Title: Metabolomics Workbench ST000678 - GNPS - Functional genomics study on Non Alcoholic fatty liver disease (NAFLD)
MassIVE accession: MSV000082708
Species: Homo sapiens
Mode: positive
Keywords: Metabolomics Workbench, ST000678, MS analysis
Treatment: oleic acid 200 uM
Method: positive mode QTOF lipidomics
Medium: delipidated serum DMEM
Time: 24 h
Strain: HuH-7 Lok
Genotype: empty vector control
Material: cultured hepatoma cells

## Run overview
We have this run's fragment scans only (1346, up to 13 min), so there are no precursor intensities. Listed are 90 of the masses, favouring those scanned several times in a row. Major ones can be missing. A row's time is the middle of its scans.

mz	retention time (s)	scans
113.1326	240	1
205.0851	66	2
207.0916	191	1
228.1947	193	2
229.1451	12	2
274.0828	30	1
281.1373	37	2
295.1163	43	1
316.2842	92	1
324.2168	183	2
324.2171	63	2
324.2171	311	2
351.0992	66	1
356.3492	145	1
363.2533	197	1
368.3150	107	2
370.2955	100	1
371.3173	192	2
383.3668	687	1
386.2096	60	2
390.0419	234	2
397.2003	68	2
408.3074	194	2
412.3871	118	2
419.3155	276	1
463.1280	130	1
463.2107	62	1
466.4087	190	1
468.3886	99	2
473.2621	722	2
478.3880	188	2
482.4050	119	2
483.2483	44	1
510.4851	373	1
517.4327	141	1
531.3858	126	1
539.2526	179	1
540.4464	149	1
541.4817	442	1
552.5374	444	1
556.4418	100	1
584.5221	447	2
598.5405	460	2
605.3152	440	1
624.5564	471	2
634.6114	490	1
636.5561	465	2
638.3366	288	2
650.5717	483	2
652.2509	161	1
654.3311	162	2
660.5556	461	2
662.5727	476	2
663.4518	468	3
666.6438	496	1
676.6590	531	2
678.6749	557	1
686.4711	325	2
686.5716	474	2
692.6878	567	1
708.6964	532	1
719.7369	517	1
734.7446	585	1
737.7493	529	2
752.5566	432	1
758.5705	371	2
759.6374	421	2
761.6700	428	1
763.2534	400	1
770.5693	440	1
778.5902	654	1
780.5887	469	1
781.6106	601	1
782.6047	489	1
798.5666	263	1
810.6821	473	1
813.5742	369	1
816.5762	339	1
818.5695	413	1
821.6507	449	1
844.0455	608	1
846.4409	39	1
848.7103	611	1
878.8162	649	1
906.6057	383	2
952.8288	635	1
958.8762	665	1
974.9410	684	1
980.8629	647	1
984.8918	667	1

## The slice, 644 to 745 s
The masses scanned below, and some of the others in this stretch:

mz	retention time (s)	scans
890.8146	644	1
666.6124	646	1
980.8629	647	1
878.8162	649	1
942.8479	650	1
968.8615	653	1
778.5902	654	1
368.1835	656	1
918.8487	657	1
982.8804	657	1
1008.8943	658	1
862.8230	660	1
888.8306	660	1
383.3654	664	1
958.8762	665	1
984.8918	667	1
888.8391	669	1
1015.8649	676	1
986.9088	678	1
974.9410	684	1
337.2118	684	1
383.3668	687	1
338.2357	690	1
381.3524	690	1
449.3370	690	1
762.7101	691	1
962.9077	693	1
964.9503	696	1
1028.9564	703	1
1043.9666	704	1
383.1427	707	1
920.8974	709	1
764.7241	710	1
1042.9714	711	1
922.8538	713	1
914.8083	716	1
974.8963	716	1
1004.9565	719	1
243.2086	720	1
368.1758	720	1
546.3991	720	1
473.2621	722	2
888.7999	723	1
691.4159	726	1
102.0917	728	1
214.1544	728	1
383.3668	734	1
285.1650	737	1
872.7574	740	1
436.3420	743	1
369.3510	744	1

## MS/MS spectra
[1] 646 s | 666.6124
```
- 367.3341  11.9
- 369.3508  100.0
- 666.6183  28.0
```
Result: Level 3: C45H76O2 | [M+NH4]+ | CE 18:2 or isomer. The chain is known only by its carbons and double bonds.
Fragment ions: 369.3508 C27H45+; 666.6183 C45H80NO2+ (precursor)

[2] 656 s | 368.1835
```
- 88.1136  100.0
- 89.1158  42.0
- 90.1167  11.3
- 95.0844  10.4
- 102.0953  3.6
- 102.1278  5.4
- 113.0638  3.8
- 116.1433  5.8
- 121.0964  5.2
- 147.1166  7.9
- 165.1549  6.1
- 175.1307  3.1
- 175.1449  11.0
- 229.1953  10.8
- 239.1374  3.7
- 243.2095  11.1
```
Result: Fragments with one fitting formula: 147.1166 C11H15+, 121.0964 C4H13N2O2+, 116.1433 C7H18N+, 102.1278 C6H16N+. Formula: undetermined. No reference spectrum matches.

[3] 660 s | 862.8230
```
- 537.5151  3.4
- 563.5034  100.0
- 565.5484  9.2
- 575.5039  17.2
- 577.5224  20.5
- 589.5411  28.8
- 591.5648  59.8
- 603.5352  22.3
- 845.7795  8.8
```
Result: Tentative composition C55H108NO5+. (p = 0.53).
Fragment ions: 563.5034 C36H67O4+; 589.5411 C38H71NO3+•

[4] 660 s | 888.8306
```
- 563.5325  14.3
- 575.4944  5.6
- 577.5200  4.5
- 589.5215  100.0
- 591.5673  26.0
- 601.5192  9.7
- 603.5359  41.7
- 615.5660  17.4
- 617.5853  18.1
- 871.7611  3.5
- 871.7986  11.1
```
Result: Ion C57H110NO5+, likely [M+NH4]+ of C57H106O5; structure open. A better scan would help confirm this. (p = 0.74).
Fragment ions: 577.5200 C37H69O4+; 589.5215 C38H69O4+; 591.5673 C39H75O3+; 603.5359 C39H71O4+; 615.5660 C41H75O3+; 617.5853 C41H77O3+

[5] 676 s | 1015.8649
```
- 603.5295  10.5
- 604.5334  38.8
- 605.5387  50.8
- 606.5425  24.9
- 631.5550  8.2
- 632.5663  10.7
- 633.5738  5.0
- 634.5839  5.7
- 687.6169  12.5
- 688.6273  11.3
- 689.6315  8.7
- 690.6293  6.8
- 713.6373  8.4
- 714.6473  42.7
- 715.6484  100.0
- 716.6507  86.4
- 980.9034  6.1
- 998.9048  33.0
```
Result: Tentative composition C65H116NaO6+. Another ion of the same compound would help confirm this.

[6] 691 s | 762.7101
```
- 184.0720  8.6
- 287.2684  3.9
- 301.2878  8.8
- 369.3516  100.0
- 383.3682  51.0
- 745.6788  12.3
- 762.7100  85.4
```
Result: A weak lead: CE 25:3, C52H88O2, [M+NH4]+. (p = 0.92).
Fragment ions: 301.2878 C22H37+; 369.3516 C27H45+; 383.3682 C28H47+; 762.7100 C52H92NO2+ (precursor)

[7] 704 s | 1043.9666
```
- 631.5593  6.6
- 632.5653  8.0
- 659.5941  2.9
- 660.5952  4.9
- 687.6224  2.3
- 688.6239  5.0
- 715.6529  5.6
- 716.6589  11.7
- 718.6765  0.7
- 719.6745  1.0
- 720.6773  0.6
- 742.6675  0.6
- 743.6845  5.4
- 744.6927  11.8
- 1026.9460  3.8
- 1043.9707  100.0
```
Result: Tentative composition C66H127N2O6+. Another ion of the same compound would help confirm this. (p = 0.79).
Fragment ions: 631.5593 C36H75N2O6+; 660.5952 C42H78NO4+; 688.6239 C44H82NO4+; 715.6529 C42H87N2O6+; 716.6589 C46H86NO4+; 742.6675 C48H88NO4+; 1026.9460 C66H124NO6+; 1043.9707 C66H127N2O6+ (precursor)

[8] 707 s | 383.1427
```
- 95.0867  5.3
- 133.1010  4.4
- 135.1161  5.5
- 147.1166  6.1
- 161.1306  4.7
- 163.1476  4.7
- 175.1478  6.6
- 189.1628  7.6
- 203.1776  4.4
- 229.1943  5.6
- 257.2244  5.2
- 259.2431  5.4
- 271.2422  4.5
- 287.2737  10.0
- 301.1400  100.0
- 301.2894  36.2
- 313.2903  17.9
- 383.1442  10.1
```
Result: Tentative composition C20H24NaO6+. (p = 0.62).
Fragment ions: 133.1010 C10H13+; 135.1161 C10H15+; 147.1166 C11H15+; 163.1476 C12H19+; 175.1478 C13H19+; 189.1628 C14H21+; 301.1400 C16H22NaO4+; 383.1442 C20H24NaO6+ (precursor)

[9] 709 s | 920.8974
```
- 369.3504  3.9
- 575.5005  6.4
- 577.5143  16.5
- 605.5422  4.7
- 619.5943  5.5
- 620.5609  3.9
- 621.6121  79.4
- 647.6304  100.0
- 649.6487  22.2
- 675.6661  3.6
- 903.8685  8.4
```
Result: Formula: undetermined. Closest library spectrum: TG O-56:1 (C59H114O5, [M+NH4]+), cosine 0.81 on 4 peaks; too weak to name it.

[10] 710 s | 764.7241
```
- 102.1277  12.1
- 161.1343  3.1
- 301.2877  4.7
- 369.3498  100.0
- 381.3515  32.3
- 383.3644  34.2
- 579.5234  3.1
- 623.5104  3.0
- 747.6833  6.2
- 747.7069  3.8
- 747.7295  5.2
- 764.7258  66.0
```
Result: Likely SE 28:1/24:2, CCCCCC=CCC=CCCCCCCCCCCCCCC(=O)OC1CCC2(C)C(=CCC3C2CCC2(C)C(C(C)CCC(C)C(C)C)CCC32)C1 or a close isomer (C52H90O2, [M+NH4]+). (p = 0.81).
Fragment ions: 301.2877 C22H37+; 369.3498 C27H45+; 381.3515 C28H45+; 383.3644 C28H47+; 764.7258 C52H94NO2+ (precursor)
Candidates for C52H90O2 [M+NH4]+, with the chance of each: 0.36 SE 28:1/24:2, CCCCCC=CCC=CCCCCCCCCCCCCCC(=O)OC1CCC2(C)C(=CCC3C2CCC2(C)C(C(C)CCC(C)C(C)C)CCC32)C1; 0.64 not listed

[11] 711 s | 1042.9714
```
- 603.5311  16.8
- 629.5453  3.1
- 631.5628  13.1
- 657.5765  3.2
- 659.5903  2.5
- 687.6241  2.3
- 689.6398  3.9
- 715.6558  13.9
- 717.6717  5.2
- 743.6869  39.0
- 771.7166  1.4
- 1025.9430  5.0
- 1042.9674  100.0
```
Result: Tentative composition C67H128NO6+.
Fragment ions: 603.5311 C39H71O4+; 629.5453 C41H73O4+; 631.5628 C41H75O4+; 657.5765 C43H77O4+; 687.6241 C45H83O4+; 689.6398 C45H85O4+; 715.6558 C47H87O4+; 717.6717 C47H89O4+; 743.6869 C49H91O4+; 1025.9430 C67H125O6+; 1042.9674 C67H128NO6+ (precursor)

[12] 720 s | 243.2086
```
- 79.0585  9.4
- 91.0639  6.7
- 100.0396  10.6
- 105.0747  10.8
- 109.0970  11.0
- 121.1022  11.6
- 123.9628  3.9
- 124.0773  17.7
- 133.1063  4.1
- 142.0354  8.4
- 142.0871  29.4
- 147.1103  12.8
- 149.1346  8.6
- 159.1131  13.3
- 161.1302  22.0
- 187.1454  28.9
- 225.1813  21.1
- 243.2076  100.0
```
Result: Losses from the precursor: C4H8 to 187.1454. Fragments with one fitting formula: 142.0871 C7H12NO2+, 100.0396 C4H6NO2+. Formula: undetermined. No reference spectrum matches.

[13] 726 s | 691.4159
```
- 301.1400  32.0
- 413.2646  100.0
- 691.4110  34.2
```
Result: Tentative composition C40H60NaO8+. A better scan would help confirm this. (p = 0.86).
Fragment ions: 301.1400 C16H22NaO4+; 413.2646 C24H38NaO4+; 691.4110 C40H60NaO8+ (precursor)

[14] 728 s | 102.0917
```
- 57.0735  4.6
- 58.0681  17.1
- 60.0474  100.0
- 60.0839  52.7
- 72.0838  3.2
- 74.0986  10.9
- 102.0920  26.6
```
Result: Tentative composition C5H12NO+.

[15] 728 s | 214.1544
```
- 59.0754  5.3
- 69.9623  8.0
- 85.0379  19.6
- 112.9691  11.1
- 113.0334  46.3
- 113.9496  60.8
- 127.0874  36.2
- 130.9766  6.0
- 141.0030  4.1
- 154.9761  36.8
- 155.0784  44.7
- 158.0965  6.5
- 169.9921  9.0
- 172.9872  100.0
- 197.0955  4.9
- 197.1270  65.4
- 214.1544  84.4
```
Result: Tentative composition C10H20N3O2+. This spectrum alone may not be enough to confirm it. Some main peaks are unassigned, so the spectrum may be mixed.

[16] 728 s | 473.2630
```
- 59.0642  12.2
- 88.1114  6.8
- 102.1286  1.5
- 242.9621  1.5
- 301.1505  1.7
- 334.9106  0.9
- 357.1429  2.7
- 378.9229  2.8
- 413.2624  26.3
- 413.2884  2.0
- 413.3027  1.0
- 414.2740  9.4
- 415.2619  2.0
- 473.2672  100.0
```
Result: Fragments with one fitting formula: 102.1286 C6H16N+, 88.1114 C5H14N+. Formula: undetermined. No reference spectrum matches.

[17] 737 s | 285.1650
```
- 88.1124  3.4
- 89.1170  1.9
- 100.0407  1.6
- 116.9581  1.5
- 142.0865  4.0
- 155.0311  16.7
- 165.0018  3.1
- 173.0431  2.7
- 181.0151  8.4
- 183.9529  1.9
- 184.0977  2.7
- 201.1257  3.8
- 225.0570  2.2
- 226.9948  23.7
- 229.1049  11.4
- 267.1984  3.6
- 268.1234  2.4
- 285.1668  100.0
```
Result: Fragments with one fitting formula: 142.0865 C7H12NO2+, 88.1124 C5H14N+. Formula: undetermined. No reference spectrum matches.

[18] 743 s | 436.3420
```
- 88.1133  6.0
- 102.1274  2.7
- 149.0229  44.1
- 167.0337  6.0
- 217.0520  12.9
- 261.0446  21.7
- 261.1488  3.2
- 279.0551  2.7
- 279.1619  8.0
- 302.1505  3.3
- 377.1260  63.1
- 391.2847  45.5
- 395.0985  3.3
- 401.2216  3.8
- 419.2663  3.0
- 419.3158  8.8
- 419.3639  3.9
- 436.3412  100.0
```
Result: Losses from the precursor: NH3 to 419.3158, C2H7N to 391.2847. Formula: undetermined. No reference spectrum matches.

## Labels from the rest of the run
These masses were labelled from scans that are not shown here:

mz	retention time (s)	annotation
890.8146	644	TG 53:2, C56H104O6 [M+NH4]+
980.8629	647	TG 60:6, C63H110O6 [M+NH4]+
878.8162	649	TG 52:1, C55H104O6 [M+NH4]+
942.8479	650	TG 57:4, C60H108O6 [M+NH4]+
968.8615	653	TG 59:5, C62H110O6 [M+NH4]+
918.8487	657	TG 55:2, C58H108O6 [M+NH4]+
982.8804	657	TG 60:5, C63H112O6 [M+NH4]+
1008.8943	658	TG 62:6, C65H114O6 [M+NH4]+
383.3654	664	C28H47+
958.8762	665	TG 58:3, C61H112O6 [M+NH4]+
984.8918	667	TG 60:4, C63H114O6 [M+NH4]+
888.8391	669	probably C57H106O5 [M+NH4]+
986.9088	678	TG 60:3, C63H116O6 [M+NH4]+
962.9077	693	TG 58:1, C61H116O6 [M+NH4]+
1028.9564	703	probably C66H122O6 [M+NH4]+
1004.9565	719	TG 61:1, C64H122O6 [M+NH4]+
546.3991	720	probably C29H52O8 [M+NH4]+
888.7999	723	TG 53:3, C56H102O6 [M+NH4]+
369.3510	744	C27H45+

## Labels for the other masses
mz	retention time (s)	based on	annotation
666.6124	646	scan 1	tentatively CE 18:2 or an isomer, C45H76O2 [M+NH4]+
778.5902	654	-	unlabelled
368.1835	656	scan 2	unlabelled
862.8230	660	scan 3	tentatively C55H108NO5+
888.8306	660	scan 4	probably C57H106O5 [M+NH4]+
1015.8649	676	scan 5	tentatively C65H116NaO6+
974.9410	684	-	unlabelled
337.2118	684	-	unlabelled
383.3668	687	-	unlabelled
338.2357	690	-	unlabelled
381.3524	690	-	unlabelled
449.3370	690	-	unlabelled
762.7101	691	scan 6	tentatively CE 25:3, C52H88O2 [M+NH4]+
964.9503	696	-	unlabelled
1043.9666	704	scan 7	tentatively C66H127N2O6+
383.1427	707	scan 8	tentatively C20H24NaO6+
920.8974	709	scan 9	unlabelled
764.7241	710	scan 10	likely SE 28:1/24:2 or an isomer, C52H90O2 [M+NH4]+
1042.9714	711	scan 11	tentatively C67H128NO6+
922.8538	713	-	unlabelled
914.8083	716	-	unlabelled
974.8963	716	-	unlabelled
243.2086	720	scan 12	unlabelled
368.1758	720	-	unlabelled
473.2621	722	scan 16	unlabelled
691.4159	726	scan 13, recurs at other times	tentatively C40H60NaO8+ (perhaps background, or a peak's tail)
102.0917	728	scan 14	tentatively C5H12NO+
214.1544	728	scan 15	tentatively C10H20N3O2+ (the spectrum may be mixed)
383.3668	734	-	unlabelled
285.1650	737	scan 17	unlabelled
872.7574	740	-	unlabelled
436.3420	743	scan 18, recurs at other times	unlabelled (perhaps background, or a peak's tail)